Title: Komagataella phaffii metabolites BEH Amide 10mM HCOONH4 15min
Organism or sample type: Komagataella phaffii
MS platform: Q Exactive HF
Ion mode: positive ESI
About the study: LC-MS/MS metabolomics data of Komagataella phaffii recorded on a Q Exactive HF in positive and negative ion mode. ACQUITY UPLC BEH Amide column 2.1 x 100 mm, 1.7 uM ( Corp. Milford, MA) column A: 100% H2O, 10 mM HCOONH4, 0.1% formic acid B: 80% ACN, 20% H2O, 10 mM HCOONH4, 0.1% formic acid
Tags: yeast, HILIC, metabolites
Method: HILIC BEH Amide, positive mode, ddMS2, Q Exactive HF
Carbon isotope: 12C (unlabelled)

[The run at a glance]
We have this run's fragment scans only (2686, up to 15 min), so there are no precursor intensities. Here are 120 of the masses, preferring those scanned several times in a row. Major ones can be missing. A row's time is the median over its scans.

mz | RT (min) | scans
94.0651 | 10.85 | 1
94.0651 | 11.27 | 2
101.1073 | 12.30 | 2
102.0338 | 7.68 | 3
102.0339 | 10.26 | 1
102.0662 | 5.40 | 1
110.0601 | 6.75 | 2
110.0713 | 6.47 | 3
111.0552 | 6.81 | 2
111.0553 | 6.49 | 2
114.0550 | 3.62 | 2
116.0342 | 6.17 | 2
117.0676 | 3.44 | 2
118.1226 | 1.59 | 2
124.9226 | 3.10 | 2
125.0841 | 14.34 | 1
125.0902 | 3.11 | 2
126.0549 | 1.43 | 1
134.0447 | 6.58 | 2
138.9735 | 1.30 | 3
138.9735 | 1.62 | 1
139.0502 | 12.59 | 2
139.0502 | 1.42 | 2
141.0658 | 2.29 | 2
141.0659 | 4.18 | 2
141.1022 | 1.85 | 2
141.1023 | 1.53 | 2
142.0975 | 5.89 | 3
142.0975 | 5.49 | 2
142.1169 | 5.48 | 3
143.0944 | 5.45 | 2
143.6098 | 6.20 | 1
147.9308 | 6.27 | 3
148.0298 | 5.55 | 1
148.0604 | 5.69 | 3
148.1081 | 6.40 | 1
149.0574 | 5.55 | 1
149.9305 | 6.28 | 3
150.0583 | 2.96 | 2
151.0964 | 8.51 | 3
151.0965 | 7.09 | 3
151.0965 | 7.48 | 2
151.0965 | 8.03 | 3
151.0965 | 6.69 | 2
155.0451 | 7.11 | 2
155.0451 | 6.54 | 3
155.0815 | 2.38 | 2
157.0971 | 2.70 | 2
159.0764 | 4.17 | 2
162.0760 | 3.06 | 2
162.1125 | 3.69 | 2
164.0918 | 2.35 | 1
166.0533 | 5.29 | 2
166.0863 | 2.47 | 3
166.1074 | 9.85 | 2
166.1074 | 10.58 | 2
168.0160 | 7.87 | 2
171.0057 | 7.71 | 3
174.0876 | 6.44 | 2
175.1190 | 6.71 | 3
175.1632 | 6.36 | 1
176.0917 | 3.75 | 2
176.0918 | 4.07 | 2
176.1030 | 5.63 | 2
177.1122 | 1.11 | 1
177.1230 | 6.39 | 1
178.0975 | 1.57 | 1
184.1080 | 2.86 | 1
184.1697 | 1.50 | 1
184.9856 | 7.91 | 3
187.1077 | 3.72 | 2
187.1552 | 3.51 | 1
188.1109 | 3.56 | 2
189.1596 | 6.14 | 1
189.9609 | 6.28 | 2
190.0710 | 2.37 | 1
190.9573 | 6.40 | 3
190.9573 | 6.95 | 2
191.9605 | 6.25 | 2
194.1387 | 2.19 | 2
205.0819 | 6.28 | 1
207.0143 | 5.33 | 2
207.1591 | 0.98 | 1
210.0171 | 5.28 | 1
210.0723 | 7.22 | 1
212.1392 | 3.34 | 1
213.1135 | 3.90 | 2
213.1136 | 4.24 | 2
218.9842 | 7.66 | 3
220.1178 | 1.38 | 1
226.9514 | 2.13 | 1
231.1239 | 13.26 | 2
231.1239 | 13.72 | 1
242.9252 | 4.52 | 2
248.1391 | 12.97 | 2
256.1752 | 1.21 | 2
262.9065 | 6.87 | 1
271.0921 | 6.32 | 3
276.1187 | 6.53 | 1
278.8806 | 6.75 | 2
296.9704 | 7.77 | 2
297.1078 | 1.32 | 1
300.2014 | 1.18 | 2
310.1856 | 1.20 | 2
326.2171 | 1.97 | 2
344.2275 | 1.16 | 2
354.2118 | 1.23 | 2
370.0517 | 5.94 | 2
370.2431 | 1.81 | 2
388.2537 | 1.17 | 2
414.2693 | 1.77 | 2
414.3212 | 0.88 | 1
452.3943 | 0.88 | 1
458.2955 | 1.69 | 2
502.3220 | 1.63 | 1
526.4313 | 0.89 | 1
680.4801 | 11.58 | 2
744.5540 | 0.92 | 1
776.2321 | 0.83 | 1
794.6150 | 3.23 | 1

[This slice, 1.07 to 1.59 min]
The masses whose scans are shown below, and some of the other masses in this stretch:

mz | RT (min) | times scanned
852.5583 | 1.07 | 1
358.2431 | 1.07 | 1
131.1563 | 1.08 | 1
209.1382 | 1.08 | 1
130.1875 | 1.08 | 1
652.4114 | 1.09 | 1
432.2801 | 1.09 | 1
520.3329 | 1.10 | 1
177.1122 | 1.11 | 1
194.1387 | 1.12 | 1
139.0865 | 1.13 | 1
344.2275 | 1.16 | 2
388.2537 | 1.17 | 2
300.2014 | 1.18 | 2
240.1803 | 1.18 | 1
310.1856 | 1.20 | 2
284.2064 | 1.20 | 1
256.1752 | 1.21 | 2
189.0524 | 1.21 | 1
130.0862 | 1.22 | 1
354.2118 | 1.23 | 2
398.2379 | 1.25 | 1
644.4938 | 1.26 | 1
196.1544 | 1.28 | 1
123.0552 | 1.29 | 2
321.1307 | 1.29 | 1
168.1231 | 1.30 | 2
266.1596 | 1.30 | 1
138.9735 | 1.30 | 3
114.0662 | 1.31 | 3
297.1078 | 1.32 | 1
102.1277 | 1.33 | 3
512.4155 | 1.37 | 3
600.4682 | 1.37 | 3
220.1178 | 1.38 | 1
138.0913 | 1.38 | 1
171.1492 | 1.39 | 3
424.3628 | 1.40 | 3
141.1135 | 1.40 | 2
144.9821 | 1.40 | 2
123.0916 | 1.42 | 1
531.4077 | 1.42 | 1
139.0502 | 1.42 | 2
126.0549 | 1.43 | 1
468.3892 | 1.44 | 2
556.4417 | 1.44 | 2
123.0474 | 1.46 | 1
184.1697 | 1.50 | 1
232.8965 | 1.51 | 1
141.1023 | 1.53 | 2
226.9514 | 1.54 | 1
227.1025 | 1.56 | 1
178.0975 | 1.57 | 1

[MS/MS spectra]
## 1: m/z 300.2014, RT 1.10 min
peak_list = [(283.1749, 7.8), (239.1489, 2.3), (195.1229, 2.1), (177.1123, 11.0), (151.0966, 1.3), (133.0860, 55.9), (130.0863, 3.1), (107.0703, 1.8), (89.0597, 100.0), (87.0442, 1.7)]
Best structure, with high confidence: Hexaethylene glycol, OCCOCCOCCOCCOCCOCCO (C12H26O7, [M+NH4]+). Estimated probability 0.94. Class: Organooxygen compounds.
Possible structures for C12H26O7 [M+NH4]+ (probability): Hexaethylene glycol, OCCOCCOCCOCCOCCOCCO, p=94%; not listed, p=6%
Assigned peaks: m/z 89.0597 C4H9O2+; m/z 133.0860 C6H13O3+; m/z 283.1749 C12H27O7+ (NH3 lost)

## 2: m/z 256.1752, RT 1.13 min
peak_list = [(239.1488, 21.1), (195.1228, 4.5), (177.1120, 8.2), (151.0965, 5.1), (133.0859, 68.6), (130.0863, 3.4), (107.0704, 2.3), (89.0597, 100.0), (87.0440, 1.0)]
Best structure, with high confidence: pentaethylene glycol, OCCOCCOCCOCCOCCO (C10H22O6, [M+NH4]+). Estimated probability 0.91. Class: Organooxygen compounds.
Possible structures for C10H22O6 [M+NH4]+ (probability): pentaethylene glycol, OCCOCCOCCOCCOCCO, p=91%; not listed, p=9%
Assigned peaks: m/z 89.0597 C4H9O2+; m/z 133.0859 C6H13O3+; m/z 151.0965 C6H15O4+; m/z 177.1120 C8H17O4+; m/z 195.1228 C8H19O5+ (C2H7NO lost); m/z 239.1488 C10H23O6+ (NH3 lost)

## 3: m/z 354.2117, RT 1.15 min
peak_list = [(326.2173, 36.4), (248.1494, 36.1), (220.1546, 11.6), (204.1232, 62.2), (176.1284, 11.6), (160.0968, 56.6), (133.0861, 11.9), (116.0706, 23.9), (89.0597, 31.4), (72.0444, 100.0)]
Composition C15H32NO8+; not identified further. Estimated probability 0.94. Class: Carboxylic acids and derivatives.
Assigned peaks: m/z 72.0444 C3H6NO+; m/z 89.0597 C4H9O2+; m/z 116.0706 C5H10NO2+; m/z 133.0861 C6H13O3+; m/z 160.0968 C7H14NO3+; m/z 176.1284 C8H18NO3+; m/z 204.1232 C9H18NO4+; m/z 220.1546 C10H22NO4+; m/z 248.1494 C11H22NO5+; m/z 326.2173 C14H32NO7+ (CO lost)

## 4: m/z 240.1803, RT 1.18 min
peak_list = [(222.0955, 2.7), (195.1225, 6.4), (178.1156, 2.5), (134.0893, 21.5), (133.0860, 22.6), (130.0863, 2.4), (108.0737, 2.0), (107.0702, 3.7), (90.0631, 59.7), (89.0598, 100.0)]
Ion formula probably C10H26NO5+. This spectrum alone may not be enough to confirm it. Much of the strong signal is not assigned to this ion.

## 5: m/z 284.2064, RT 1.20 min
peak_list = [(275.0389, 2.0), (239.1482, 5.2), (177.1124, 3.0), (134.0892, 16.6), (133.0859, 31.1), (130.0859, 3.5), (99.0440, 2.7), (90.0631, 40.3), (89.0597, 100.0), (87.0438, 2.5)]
[M+NH4]+ of C12H26O6; best candidate, uncertain: 3,6,9,12,15-Pentaoxaheptadecan-1-ol, CCOCCOCCOCCOCCOCCO. Estimated probability 0.51. Class: Organooxygen compounds.
Possible structures for C12H26O6 [M+NH4]+ (probability): 3,6,9,12,15-Pentaoxaheptadecan-1-ol, CCOCCOCCOCCOCCOCCO, p=51%; not listed, p=49%
Assigned peaks: m/z 89.0597 C4H9O2+; m/z 133.0859 C6H13O3+; m/z 239.1482 C10H23O6+ (C2H7N lost)

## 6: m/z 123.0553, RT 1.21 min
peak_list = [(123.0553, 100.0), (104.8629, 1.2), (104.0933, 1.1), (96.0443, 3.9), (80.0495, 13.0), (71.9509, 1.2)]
Likely formula C6H6N2O ([M+H]+, ion C6H7N2O+). Estimated probability 0.98.
Assigned peaks: m/z 80.0495 C5H6N+ (HNCO lost); m/z 96.0443 C5H6NO+ (HCN lost); m/z 123.0553 C6H7N2O+ (precursor)

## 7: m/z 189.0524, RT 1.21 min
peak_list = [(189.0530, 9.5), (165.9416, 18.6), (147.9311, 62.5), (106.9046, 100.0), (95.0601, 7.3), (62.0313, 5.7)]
Composition C6H14KO4+; not identified further. Another ion of the same compound would help confirm this. Much of the strong signal is not assigned to this ion.

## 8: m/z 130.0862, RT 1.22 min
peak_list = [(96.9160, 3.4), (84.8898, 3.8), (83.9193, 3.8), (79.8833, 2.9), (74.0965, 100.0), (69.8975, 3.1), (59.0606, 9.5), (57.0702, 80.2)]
Likely formula C6H11NO2 ([M+H]+, ion C6H12NO2+). Estimated probability 0.79.
Assigned peaks: m/z 57.0702 C4H9+ (C2H3NO2 lost); m/z 74.0965 C4H12N+ (C2O2 lost)

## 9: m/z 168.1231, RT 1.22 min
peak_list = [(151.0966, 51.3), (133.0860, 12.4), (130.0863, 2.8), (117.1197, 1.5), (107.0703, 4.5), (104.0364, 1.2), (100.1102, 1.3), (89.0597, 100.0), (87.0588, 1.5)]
[M+NH4]+ of C6H14O4, probably Triethylene glycol, OCCOCCOCCO. Estimated probability 0.81. Class: Organooxygen compounds.
Possible structures for C6H14O4 [M+NH4]+ (probability): Triethylene glycol, OCCOCCOCCO, p=81%; not listed, p=19%
Assigned peaks: m/z 89.0597 C4H9O2+; m/z 107.0703 C4H11O3+ (C2H7NO lost); m/z 133.0860 C6H13O3+ (H2O + NH3 lost); m/z 151.0966 C6H15O4+ (NH3 lost)

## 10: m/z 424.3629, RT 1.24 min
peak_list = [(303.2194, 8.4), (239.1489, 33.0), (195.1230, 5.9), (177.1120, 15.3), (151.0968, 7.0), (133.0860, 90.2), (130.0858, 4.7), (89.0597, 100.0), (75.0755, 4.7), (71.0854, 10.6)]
[M+NH4]+ of C22H46O6; probably Laureth-5, CCCCCCCCCCCCOCCOCCOCCOCCOCCO or a near isomer. Estimated probability 0.76. Class: Organooxygen compounds.
Possible structures for C22H46O6 [M+NH4]+ (probability): Laureth-5, CCCCCCCCCCCCOCCOCCOCCOCCOCCO, p=24%; CCCCCCCCCCC(C)OCCOCCOCCOCCOCCO, p=17%; CCCCCCCCCC(CC)OCCOCCOCCOCCOCCO, p=9%; CCCCCCCC(CCCC)OCCOCCOCCOCCOCCO, p=4%; not listed, p=46%
Assigned peaks: m/z 71.0854 C5H11+; m/z 151.0968 C6H15O4+; m/z 195.1230 C8H19O5+; m/z 239.1489 C10H23O6+

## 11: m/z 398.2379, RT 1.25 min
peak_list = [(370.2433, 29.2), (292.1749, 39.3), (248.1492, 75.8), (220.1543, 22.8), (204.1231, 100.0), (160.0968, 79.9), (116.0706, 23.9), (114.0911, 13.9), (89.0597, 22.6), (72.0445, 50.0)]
Likely formula C17H35NO9 ([M+H]+, ion C17H36NO9+). Estimated probability 0.94.
Possible structures for C17H35NO9 [M+H]+ (probability): O=CN(CCOCCOCCOCCO)CCOCCOCCOCCO (in silico), p=12%; not listed, p=88%
Assigned peaks: m/z 72.0445 C3H6NO+; m/z 89.0597 C4H9O2+; m/z 114.0911 C6H12NO+; m/z 116.0706 C5H10NO2+; m/z 160.0968 C7H14NO3+; m/z 204.1231 C9H18NO4+; m/z 220.1543 C10H22NO4+; m/z 248.1492 C11H22NO5+; m/z 292.1749 C13H26NO6+; m/z 370.2433 C16H36NO8+ (CO lost)

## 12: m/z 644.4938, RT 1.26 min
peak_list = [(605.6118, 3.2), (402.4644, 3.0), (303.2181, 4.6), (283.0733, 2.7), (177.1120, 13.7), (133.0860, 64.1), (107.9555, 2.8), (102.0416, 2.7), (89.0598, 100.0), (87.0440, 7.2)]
Likely formula C32H66O11 ([M+NH4]+, ion C32H70NO11+). Estimated probability 0.87. Class: Organooxygen compounds.
Possible structures for C32H66O11 [M+NH4]+ (probability): CCCCCCCCCCCCOCCOCCOCCOCCOCCOCCOCCOCCOCCOCCO, p=20%; CC(C)CC(C)CC(CC(C)C)OCCOCCOCCOCCOCCOCCOCCOCCOCCOCCO, p=6%; CCCCCCCCCCC(C)OCCOCCOCCOCCOCCOCCOCCOCCOCCOCCO (in silico), p=4%; not listed, p=70%
Assigned peaks: m/z 87.0440 C4H7O2+; m/z 89.0598 C4H9O2+; m/z 133.0860 C6H13O3+; m/z 177.1120 C8H17O4+

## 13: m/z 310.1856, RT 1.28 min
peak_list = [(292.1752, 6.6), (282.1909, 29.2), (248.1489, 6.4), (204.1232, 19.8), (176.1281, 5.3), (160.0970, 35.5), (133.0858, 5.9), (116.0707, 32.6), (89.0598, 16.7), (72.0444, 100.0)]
Likely formula C13H27NO7 ([M+H]+, ion C13H28NO7+). Estimated probability 0.93.
Possible structures for C13H27NO7 [M+H]+ (probability): O=CNCCOCCOCCOCCOCCOCCO (in silico), p=17%; not listed, p=83%
Assigned peaks: m/z 72.0444 C3H6NO+; m/z 89.0598 C4H9O2+; m/z 116.0707 C5H10NO2+; m/z 133.0858 C6H13O3+; m/z 160.0970 C7H14NO3+; m/z 176.1281 C8H18NO3+; m/z 204.1232 C9H18NO4+; m/z 248.1489 C11H22NO5+ (C2H6O2 lost); m/z 282.1909 C12H28NO6+ (CO lost); m/z 292.1752 C13H26NO6+ (H2O lost)

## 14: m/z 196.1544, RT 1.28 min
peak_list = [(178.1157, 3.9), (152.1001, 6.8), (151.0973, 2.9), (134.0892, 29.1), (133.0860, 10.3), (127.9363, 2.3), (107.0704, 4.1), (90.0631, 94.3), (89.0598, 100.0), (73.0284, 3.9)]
Ion formula probably C8H22NO4+. Much of the strong signal is not assigned to this ion.

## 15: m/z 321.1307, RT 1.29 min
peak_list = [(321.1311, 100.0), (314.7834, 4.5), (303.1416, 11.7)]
Composition C12H26KO7+; not identified further. Another ion of the same compound would help confirm this.

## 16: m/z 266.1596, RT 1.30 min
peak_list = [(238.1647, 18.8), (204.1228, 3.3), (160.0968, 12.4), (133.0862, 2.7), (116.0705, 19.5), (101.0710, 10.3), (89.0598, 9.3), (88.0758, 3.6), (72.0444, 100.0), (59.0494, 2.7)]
Likely formula C11H23NO6 ([M+H]+, ion C11H24NO6+). Estimated probability 0.99. Class: Carboxylic acids and derivatives.
Possible structures for C11H23NO6 [M+H]+ (probability): O=CNCCOCCOCCOCCOCCO (in silico), p=19%; not listed, p=81%
Assigned peaks: m/z 72.0444 C3H6NO+; m/z 89.0598 C4H9O2+; m/z 116.0705 C5H10NO2+; m/z 160.0968 C7H14NO3+; m/z 238.1647 C10H24NO5+ (CO lost)

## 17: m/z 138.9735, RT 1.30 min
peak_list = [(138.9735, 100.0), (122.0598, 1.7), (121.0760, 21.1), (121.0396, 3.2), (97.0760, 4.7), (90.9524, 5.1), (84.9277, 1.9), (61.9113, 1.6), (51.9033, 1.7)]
No confident match or formula.

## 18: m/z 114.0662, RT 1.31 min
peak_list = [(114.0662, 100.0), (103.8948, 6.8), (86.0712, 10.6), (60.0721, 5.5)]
Likely formula C4H7N3O ([M+H]+, ion C4H8N3O+).

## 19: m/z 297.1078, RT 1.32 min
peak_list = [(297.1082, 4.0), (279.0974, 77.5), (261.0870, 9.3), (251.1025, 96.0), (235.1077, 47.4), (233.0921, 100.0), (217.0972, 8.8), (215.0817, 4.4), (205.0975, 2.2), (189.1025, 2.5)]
Likely formula C13H16N2O6 ([M+H]+, ion C13H17N2O6+). Estimated probability 0.93.
Possible structures for C13H16N2O6 [M+H]+ (probability): Cc1ncc(CO)c(C=NC(CCC(=O)O)C(=O)O)c1O, p=7%; O=C(O)CCC(N=CC=C1C=C(C(=O)O)NCC1)C(=O)O, p=3%; O=C(O)CCc1cnc(CCC(=O)O)c(CCC(=O)O)n1 (in silico), p=3%; not listed, p=87%
Assigned peaks: m/z 215.0817 C12H11N2O2+; m/z 217.0972 C12H13N2O2+ (CH4O4 lost); m/z 233.0921 C12H13N2O3+ (CH2O2 + H2O lost); m/z 235.1077 C12H15N2O3+ (CH2O3 lost); m/z 251.1025 C12H15N2O4+ (CH2O2 lost); m/z 261.0870 C13H13N2O4+ (2 H2O lost); m/z 279.0974 C13H15N2O5+ (H2O lost); m/z 297.1082 C13H17N2O6+ (precursor)

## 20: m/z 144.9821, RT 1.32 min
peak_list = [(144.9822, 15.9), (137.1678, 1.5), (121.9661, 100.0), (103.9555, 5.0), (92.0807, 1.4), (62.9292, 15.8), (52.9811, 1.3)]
Reads as inorganic or metal-containing ion. Estimated probability 0.80.

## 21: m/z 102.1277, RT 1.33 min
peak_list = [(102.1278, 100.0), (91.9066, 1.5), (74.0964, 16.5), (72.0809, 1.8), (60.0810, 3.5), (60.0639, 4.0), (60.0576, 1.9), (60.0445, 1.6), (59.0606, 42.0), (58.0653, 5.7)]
Composition C6H16N+; not identified further.

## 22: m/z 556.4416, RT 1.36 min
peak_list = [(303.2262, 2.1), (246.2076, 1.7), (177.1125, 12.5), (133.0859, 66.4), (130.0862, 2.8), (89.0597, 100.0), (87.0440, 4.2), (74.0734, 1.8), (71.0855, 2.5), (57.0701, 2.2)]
Tentatively Octaethylene glycol monododecyl ether, CCCCCCCCCCCCOCCOCCOCCOCCOCCOCCOCCOCCO or a related isomer (C28H58O9, [M+NH4]+). Estimated probability 0.53. Class: Organooxygen compounds.
Possible structures for C28H58O9 [M+NH4]+ (probability): Octaethylene glycol monododecyl ether, CCCCCCCCCCCCOCCOCCOCCOCCOCCOCCOCCOCCO, p=41%; not listed, p=59%
Assigned peaks: m/z 87.0440 C4H7O2+; m/z 89.0597 C4H9O2+; m/z 133.0859 C6H13O3+; m/z 177.1125 C8H17O4+

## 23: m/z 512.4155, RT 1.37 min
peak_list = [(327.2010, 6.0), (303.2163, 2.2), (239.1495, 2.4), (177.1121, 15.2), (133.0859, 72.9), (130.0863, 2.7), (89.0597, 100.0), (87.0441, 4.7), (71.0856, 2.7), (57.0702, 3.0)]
Likely formula C26H54O8 ([M+NH4]+, ion C26H58NO8+). Estimated probability 0.93. Class: Organooxygen compounds.
Possible structures for C26H54O8 [M+NH4]+ (probability): Dodecylheptaglycol, CCCCCCCCCCCCOCCOCCOCCOCCOCCOCCOCCO, p=16%; CCCCCCCCCCC(C)OCCOCCOCCOCCOCCOCCOCCO (in silico), p=4%; not listed, p=80%
Assigned peaks: m/z 87.0441 C4H7O2+; m/z 89.0597 C4H9O2+; m/z 133.0859 C6H13O3+; m/z 177.1121 C8H17O4+; m/z 327.2010 C14H31O8+

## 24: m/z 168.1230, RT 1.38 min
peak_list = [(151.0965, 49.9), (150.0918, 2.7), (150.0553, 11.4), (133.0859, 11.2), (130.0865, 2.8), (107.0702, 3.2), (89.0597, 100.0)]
[M+NH4]+ of C6H14O4, probably Triethylene glycol, OCCOCCOCCO. Estimated probability 0.81. Class: Organooxygen compounds.
Possible structures for C6H14O4 [M+NH4]+ (probability): Triethylene glycol, OCCOCCOCCO, p=81%; not listed, p=19%
Assigned peaks: m/z 89.0597 C4H9O2+; m/z 133.0859 C6H13O3+ (H2O + NH3 lost); m/z 151.0965 C6H15O4+ (NH3 lost)

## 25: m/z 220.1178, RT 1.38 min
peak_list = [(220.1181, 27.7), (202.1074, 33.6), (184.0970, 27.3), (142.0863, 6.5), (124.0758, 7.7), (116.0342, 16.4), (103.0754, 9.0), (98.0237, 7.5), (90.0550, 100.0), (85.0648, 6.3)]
Level 2: pantothenic acid | C9H17NO5 | [M+H]+ | CC(C)(CO)C(O)C(=O)NCCC(=O)O. Belongs to Organic oxygen compounds / Organooxygen compounds.
Assigned peaks: m/z 85.0648 C5H9O+; m/z 90.0550 C3H8NO2+; m/z 98.0237 C4H4NO2+; m/z 103.0754 C5H11O2+; m/z 116.0342 C4H6NO3+; m/z 124.0758 C7H10NO+; m/z 142.0863 C7H12NO2+ (C2H6O3 lost); m/z 184.0970 C9H14NO3+ (2 H2O lost); m/z 202.1074 C9H16NO4+ (H2O lost); m/z 220.1181 C9H18NO5+ (precursor)

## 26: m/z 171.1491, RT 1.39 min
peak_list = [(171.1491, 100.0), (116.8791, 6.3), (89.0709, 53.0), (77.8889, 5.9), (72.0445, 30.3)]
Likely formula C9H18N2O ([M+H]+, ion C9H19N2O+). Estimated probability 0.93.
Possible structures for C9H18N2O [M+H]+ (probability): 3-Cyclohexyl-1,1-dimethylurea, CN(C)C(=O)NC1CCCCC1, p=28%; not listed, p=72%
Assigned peaks: m/z 72.0445 C3H6NO+ (C6H13N lost); m/z 89.0709 C3H9N2O+ (C6H10 lost); m/z 171.1491 C9H19N2O+ (precursor)

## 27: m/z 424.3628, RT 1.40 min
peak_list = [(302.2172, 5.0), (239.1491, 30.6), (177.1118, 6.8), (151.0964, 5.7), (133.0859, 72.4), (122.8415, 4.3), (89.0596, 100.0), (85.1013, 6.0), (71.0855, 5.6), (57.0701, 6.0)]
[M+NH4]+ of C22H46O6; probably Laureth-5, CCCCCCCCCCCCOCCOCCOCCOCCOCCO or a near isomer. Estimated probability 0.77. Class: Organooxygen compounds.
Possible structures for C22H46O6 [M+NH4]+ (probability): Laureth-5, CCCCCCCCCCCCOCCOCCOCCOCCOCCO, p=24%; CCCCCCCCCCC(C)OCCOCCOCCOCCOCCO, p=17%; CCCCCCCCCC(CC)OCCOCCOCCOCCOCCO, p=9%; CCCCCCCC(CCCC)OCCOCCOCCOCCOCCO, p=4%; not listed, p=46%
Assigned peaks: m/z 57.0701 C4H9+; m/z 71.0855 C5H11+; m/z 85.1013 C6H13+; m/z 151.0964 C6H15O4+; m/z 239.1491 C10H23O6+

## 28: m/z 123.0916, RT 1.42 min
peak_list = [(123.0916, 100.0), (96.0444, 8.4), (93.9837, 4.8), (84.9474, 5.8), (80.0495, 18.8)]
Likely formula C7H10N2 ([M+H]+, ion C7H11N2+).

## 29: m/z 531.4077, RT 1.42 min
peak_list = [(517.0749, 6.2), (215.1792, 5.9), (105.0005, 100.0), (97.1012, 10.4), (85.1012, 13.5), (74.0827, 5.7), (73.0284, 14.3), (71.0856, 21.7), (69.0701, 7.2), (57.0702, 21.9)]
[M+H]+ of C30H58O5S; probably CCCCCCCCCCCCOC(=O)CCSCCC(=O)OCCCCCCC(O)CCCCC or a near isomer. Estimated probability 0.84. Class: Carboxylic acids and derivatives.
Assigned peaks: m/z 57.0702 C4H9+; m/z 69.0701 C5H9+; m/z 71.0856 C5H11+; m/z 73.0284 C3H5O2+; m/z 85.1012 C6H13+; m/z 97.1012 C7H13+; m/z 105.0005 C3H5O2S+; m/z 215.1792 C16H23+

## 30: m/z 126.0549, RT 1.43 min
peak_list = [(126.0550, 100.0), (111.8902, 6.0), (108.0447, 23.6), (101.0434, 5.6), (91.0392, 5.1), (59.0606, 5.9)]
Likely formula C6H7NO2 ([M+H]+, ion C6H8NO2+). Estimated probability 0.89.
Assigned peaks: m/z 108.0447 C6H6NO+ (H2O lost); m/z 126.0550 C6H8NO2+ (precursor)

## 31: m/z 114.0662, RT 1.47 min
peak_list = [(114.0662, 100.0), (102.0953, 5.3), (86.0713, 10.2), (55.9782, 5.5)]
Likely formula C4H7N3O ([M+H]+, ion C4H8N3O+).

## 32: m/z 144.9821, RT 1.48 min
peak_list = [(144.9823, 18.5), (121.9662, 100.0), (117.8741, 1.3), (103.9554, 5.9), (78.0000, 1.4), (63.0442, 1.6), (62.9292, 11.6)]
Reads as inorganic or metal-containing ion. Estimated probability 0.80.

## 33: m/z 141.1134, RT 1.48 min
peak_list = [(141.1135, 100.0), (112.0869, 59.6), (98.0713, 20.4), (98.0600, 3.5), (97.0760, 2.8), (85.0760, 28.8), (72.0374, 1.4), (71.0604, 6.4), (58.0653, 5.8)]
Methenamine, C6H12N4, [M+H]+, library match (level 2). SMILES C1N2CN3CN1CN(C2)C3. (Triazinanes).
Assigned peaks: m/z 58.0653 C3H8N+ (C3H5N3 lost); m/z 71.0604 C3H7N2+ (C3H6N2 lost); m/z 85.0760 C4H9N2+ (C2H4N2 lost); m/z 98.0713 C4H8N3+ (C2H5N lost); m/z 112.0869 C5H10N3+ (CH3N lost); m/z 141.1135 C6H13N4+ (precursor)

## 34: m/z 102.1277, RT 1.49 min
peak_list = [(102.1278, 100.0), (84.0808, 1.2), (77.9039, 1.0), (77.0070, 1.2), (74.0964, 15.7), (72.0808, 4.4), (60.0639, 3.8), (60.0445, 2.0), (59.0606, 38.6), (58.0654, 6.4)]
Composition C6H16N+; not identified further.

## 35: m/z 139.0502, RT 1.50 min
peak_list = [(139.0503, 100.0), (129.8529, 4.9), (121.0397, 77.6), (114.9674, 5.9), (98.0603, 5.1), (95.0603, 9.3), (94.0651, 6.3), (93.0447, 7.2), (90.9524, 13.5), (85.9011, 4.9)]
Likely formula C6H6N2O2 ([M+H]+, ion C6H7N2O2+). This scan alone may not settle the call. Estimated probability 0.90.
Possible structures for C6H6N2O2 [M+H]+ (probability): Urocanic acid, O=C(O)C=Cc1cnc[nH]1, p=32%; Nicoxamat, O=C(NO)c1cccnc1, p=9%; 2-aminonicotinic acid, Nc1ncccc1C(=O)O, p=6%; not listed, p=53%
Assigned peaks: m/z 93.0447 C5H5N2+ (CH2O2 lost); m/z 95.0603 C5H7N2+ (CO2 lost); m/z 121.0397 C6H5N2O+ (H2O lost); m/z 139.0503 C6H7N2O2+ (precursor)

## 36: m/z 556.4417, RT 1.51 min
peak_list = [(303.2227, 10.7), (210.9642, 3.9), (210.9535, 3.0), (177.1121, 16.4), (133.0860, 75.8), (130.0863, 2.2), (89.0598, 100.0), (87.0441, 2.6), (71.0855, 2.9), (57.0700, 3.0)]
Tentatively Octaethylene glycol monododecyl ether, CCCCCCCCCCCCOCCOCCOCCOCCOCCOCCOCCOCCO or a related isomer (C28H58O9, [M+NH4]+). Estimated probability 0.52. Class: Organooxygen compounds.
Possible structures for C28H58O9 [M+NH4]+ (probability): Octaethylene glycol monododecyl ether, CCCCCCCCCCCCOCCOCCOCCOCCOCCOCCOCCOCCO, p=41%; not listed, p=59%
Assigned peaks: m/z 89.0598 C4H9O2+; m/z 133.0860 C6H13O3+; m/z 177.1121 C8H17O4+

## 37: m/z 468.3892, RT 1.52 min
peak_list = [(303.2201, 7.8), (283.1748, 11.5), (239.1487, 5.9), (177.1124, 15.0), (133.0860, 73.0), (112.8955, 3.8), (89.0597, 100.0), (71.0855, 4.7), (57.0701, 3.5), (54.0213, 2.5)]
Likely formula C24H50O7 ([M+NH4]+, ion C24H54NO7+). Estimated probability 0.88. Class: Organooxygen compounds.
Possible structures for C24H50O7 [M+NH4]+ (probability): Hexaethylene glycol monododecyl ether, CCCCCCCCCCCCOCCOCCOCCOCCOCCOCCO, p=9%; CCCCCCCCCCC(C)OCCOCCOCCOCCOCCOCCO (in silico), p=5%; CCCCCCCC(CCCC)OCCOCCOCCOCCOCCOCCO, p=4%; not listed, p=82%
Assigned peaks: m/z 71.0855 C5H11+; m/z 239.1487 C10H23O6+; m/z 283.1748 C12H27O7+

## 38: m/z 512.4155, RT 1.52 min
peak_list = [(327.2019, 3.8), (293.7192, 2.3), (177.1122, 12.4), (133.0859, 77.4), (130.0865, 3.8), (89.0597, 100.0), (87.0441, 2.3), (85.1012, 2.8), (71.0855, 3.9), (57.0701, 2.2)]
Likely formula C26H54O8 ([M+NH4]+, ion C26H58NO8+). Estimated probability 0.93. Class: Organooxygen compounds.
Possible structures for C26H54O8 [M+NH4]+ (probability): Dodecylheptaglycol, CCCCCCCCCCCCOCCOCCOCCOCCOCCOCCOCCO, p=16%; CCCCCCCCCCC(C)OCCOCCOCCOCCOCCOCCOCCO (in silico), p=4%; not listed, p=80%
Assigned peaks: m/z 89.0597 C4H9O2+; m/z 133.0859 C6H13O3+; m/z 177.1122 C8H17O4+

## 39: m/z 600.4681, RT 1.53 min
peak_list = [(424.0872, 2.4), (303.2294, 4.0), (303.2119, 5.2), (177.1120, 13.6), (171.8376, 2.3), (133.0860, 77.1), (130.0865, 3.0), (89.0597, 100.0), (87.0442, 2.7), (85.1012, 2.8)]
Polidocanol, CCCCCCCCCCCCOCCOCCOCCOCCOCCOCCOCCOCCOCCO or a close isomer (C30H62O10, [M+NH4]+). Estimated probability 0.92. Class: Organooxygen compounds.
Possible structures for C30H62O10 [M+NH4]+ (probability): Polidocanol, CCCCCCCCCCCCOCCOCCOCCOCCOCCOCCOCCOCCOCCO, p=42%; not listed, p=58%
Assigned peaks: m/z 89.0597 C4H9O2+; m/z 133.0860 C6H13O3+; m/z 177.1120 C8H17O4+

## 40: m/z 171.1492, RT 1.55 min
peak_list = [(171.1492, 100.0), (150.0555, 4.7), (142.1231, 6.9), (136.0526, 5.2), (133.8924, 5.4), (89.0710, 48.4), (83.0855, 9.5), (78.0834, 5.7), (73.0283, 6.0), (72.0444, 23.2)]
Tentatively 3-Cyclohexyl-1,1-dimethylurea, CN(C)C(=O)NC1CCCCC1 or a related isomer (C9H18N2O, [M+H]+). Estimated probability 0.55.
Possible structures for C9H18N2O [M+H]+ (probability): 3-Cyclohexyl-1,1-dimethylurea, CN(C)C(=O)NC1CCCCC1, p=32%; not listed, p=68%
Assigned peaks: m/z 72.0444 C3H6NO+ (C6H13N lost); m/z 83.0855 C6H11+ (C3H8N2O lost); m/z 89.0710 C3H9N2O+ (C6H10 lost); m/z 142.1231 C8H16NO+ (CH3N lost); m/z 171.1492 C9H19N2O+ (precursor)

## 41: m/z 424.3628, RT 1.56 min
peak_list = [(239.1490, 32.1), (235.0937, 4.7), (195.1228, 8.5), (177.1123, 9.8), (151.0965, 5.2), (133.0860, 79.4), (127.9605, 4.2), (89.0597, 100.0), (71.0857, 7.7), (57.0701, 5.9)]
[M+NH4]+ of C22H46O6; probably Laureth-5, CCCCCCCCCCCCOCCOCCOCCOCCOCCO or a near isomer. Estimated probability 0.77. Class: Organooxygen compounds.
Possible structures for C22H46O6 [M+NH4]+ (probability): Laureth-5, CCCCCCCCCCCCOCCOCCOCCOCCOCCO, p=24%; CCCCCCCCCCC(C)OCCOCCOCCOCCOCCO, p=17%; CCCCCCCCCC(CC)OCCOCCOCCOCCOCCO, p=9%; CCCCCCCC(CCCC)OCCOCCOCCOCCOCCO, p=4%; not listed, p=46%
Assigned peaks: m/z 57.0701 C4H9+; m/z 71.0857 C5H11+; m/z 151.0965 C6H15O4+; m/z 195.1228 C8H19O5+; m/z 239.1490 C10H23O6+

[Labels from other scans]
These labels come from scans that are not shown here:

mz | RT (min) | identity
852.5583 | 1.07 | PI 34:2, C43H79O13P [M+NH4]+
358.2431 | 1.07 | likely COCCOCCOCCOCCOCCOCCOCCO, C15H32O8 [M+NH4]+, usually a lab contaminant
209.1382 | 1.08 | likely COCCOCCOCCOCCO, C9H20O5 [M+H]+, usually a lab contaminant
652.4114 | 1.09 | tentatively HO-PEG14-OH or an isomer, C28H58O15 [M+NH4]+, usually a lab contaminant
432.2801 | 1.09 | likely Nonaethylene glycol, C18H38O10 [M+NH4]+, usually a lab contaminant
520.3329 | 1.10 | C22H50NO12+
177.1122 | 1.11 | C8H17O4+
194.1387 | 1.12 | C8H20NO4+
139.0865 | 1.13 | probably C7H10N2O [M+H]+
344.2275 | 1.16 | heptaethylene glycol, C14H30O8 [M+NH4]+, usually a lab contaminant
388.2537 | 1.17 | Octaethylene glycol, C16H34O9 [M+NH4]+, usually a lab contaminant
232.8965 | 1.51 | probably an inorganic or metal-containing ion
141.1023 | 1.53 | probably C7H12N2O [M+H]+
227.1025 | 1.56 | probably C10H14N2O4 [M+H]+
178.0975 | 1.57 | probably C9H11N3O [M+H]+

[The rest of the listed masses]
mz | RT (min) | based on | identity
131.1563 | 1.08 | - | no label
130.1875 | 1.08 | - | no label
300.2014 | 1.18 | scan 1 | Hexaethylene glycol, C12H26O7 [M+NH4]+, usually a lab contaminant
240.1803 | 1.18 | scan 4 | tentatively C10H26NO5+ (the spectrum may be mixed)
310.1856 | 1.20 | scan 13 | probably C13H27NO7 [M+H]+
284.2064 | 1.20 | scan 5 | tentatively 3,6,9,12,15-Pentaoxaheptadecan-1-ol, C12H26O6 [M+NH4]+, usually a lab contaminant
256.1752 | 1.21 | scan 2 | pentaethylene glycol, C10H22O6 [M+NH4]+, usually a lab contaminant
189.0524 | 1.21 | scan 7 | probably C6H14KO4+ (the spectrum may be mixed)
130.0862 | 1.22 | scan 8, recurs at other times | probably C6H11NO2 [M+H]+ (perhaps background, or a peak's tail)
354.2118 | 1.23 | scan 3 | C15H32NO8+
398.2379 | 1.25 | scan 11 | probably C17H35NO9 [M+H]+
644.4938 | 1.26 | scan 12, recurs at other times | probably C32H66O11 [M+NH4]+ (perhaps background, or a peak's tail)
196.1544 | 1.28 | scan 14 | tentatively C8H22NO4+ (the spectrum may be mixed)
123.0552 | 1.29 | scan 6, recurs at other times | probably C6H6N2O [M+H]+ (perhaps background, or a peak's tail)
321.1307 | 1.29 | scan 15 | probably C12H26KO7+
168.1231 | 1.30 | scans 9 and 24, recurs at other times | likely Triethylene glycol, C6H14O4 [M+NH4]+, usually a lab contaminant (perhaps background, or a peak's tail)
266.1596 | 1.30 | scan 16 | probably C11H23NO6 [M+H]+
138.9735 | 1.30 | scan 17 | no label
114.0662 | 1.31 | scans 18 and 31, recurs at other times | probably C4H7N3O [M+H]+ (perhaps background, or a peak's tail)
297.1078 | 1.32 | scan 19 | probably C13H16N2O6 [M+H]+
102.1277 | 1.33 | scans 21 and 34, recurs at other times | probably C6H16N+ (perhaps background, or a peak's tail)
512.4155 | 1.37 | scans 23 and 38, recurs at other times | probably C26H54O8 [M+NH4]+ (perhaps background, or a peak's tail)
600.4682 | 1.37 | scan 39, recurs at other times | Polidocanol or an isomer, C30H62O10 [M+NH4]+, usually a lab contaminant (perhaps background, or a peak's tail)
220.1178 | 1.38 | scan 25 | putatively pantothenic acid, C9H17NO5 [M+H]+
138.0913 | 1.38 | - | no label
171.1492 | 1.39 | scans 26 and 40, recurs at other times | tentatively 3-Cyclohexyl-1,1-dimethylurea or an isomer, C9H18N2O [M+H]+ (perhaps background, or a peak's tail)
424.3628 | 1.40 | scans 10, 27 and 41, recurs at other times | likely Laureth-5 or an isomer, C22H46O6 [M+NH4]+, usually a lab contaminant (perhaps background, or a peak's tail)
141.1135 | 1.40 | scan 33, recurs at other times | putatively Methenamine, C6H12N4 [M+H]+, usually a lab contaminant (perhaps background, or a peak's tail)
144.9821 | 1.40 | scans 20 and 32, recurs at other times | probably an inorganic or metal-containing ion (perhaps background, or a peak's tail)
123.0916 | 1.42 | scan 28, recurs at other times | probably C7H10N2 [M+H]+ (perhaps background, or a peak's tail)
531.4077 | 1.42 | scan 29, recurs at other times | likely CCCCCCCCCCCCOC(=O)CCSCCC(=O)OCCCCCCC(O)CCCCC or an isomer, C30H58O5S [M+H]+, usually a lab contaminant (perhaps background, or a peak's tail)
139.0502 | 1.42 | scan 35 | probably C6H6N2O2 [M+H]+
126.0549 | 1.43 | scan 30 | probably C6H7NO2 [M+H]+
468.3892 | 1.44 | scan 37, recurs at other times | probably C24H50O7 [M+NH4]+ (perhaps background, or a peak's tail)
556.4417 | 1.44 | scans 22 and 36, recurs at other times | tentatively Octaethylene glycol monododecyl ether or an isomer, C28H58O9 [M+NH4]+, usually a lab contaminant (perhaps background, or a peak's tail)
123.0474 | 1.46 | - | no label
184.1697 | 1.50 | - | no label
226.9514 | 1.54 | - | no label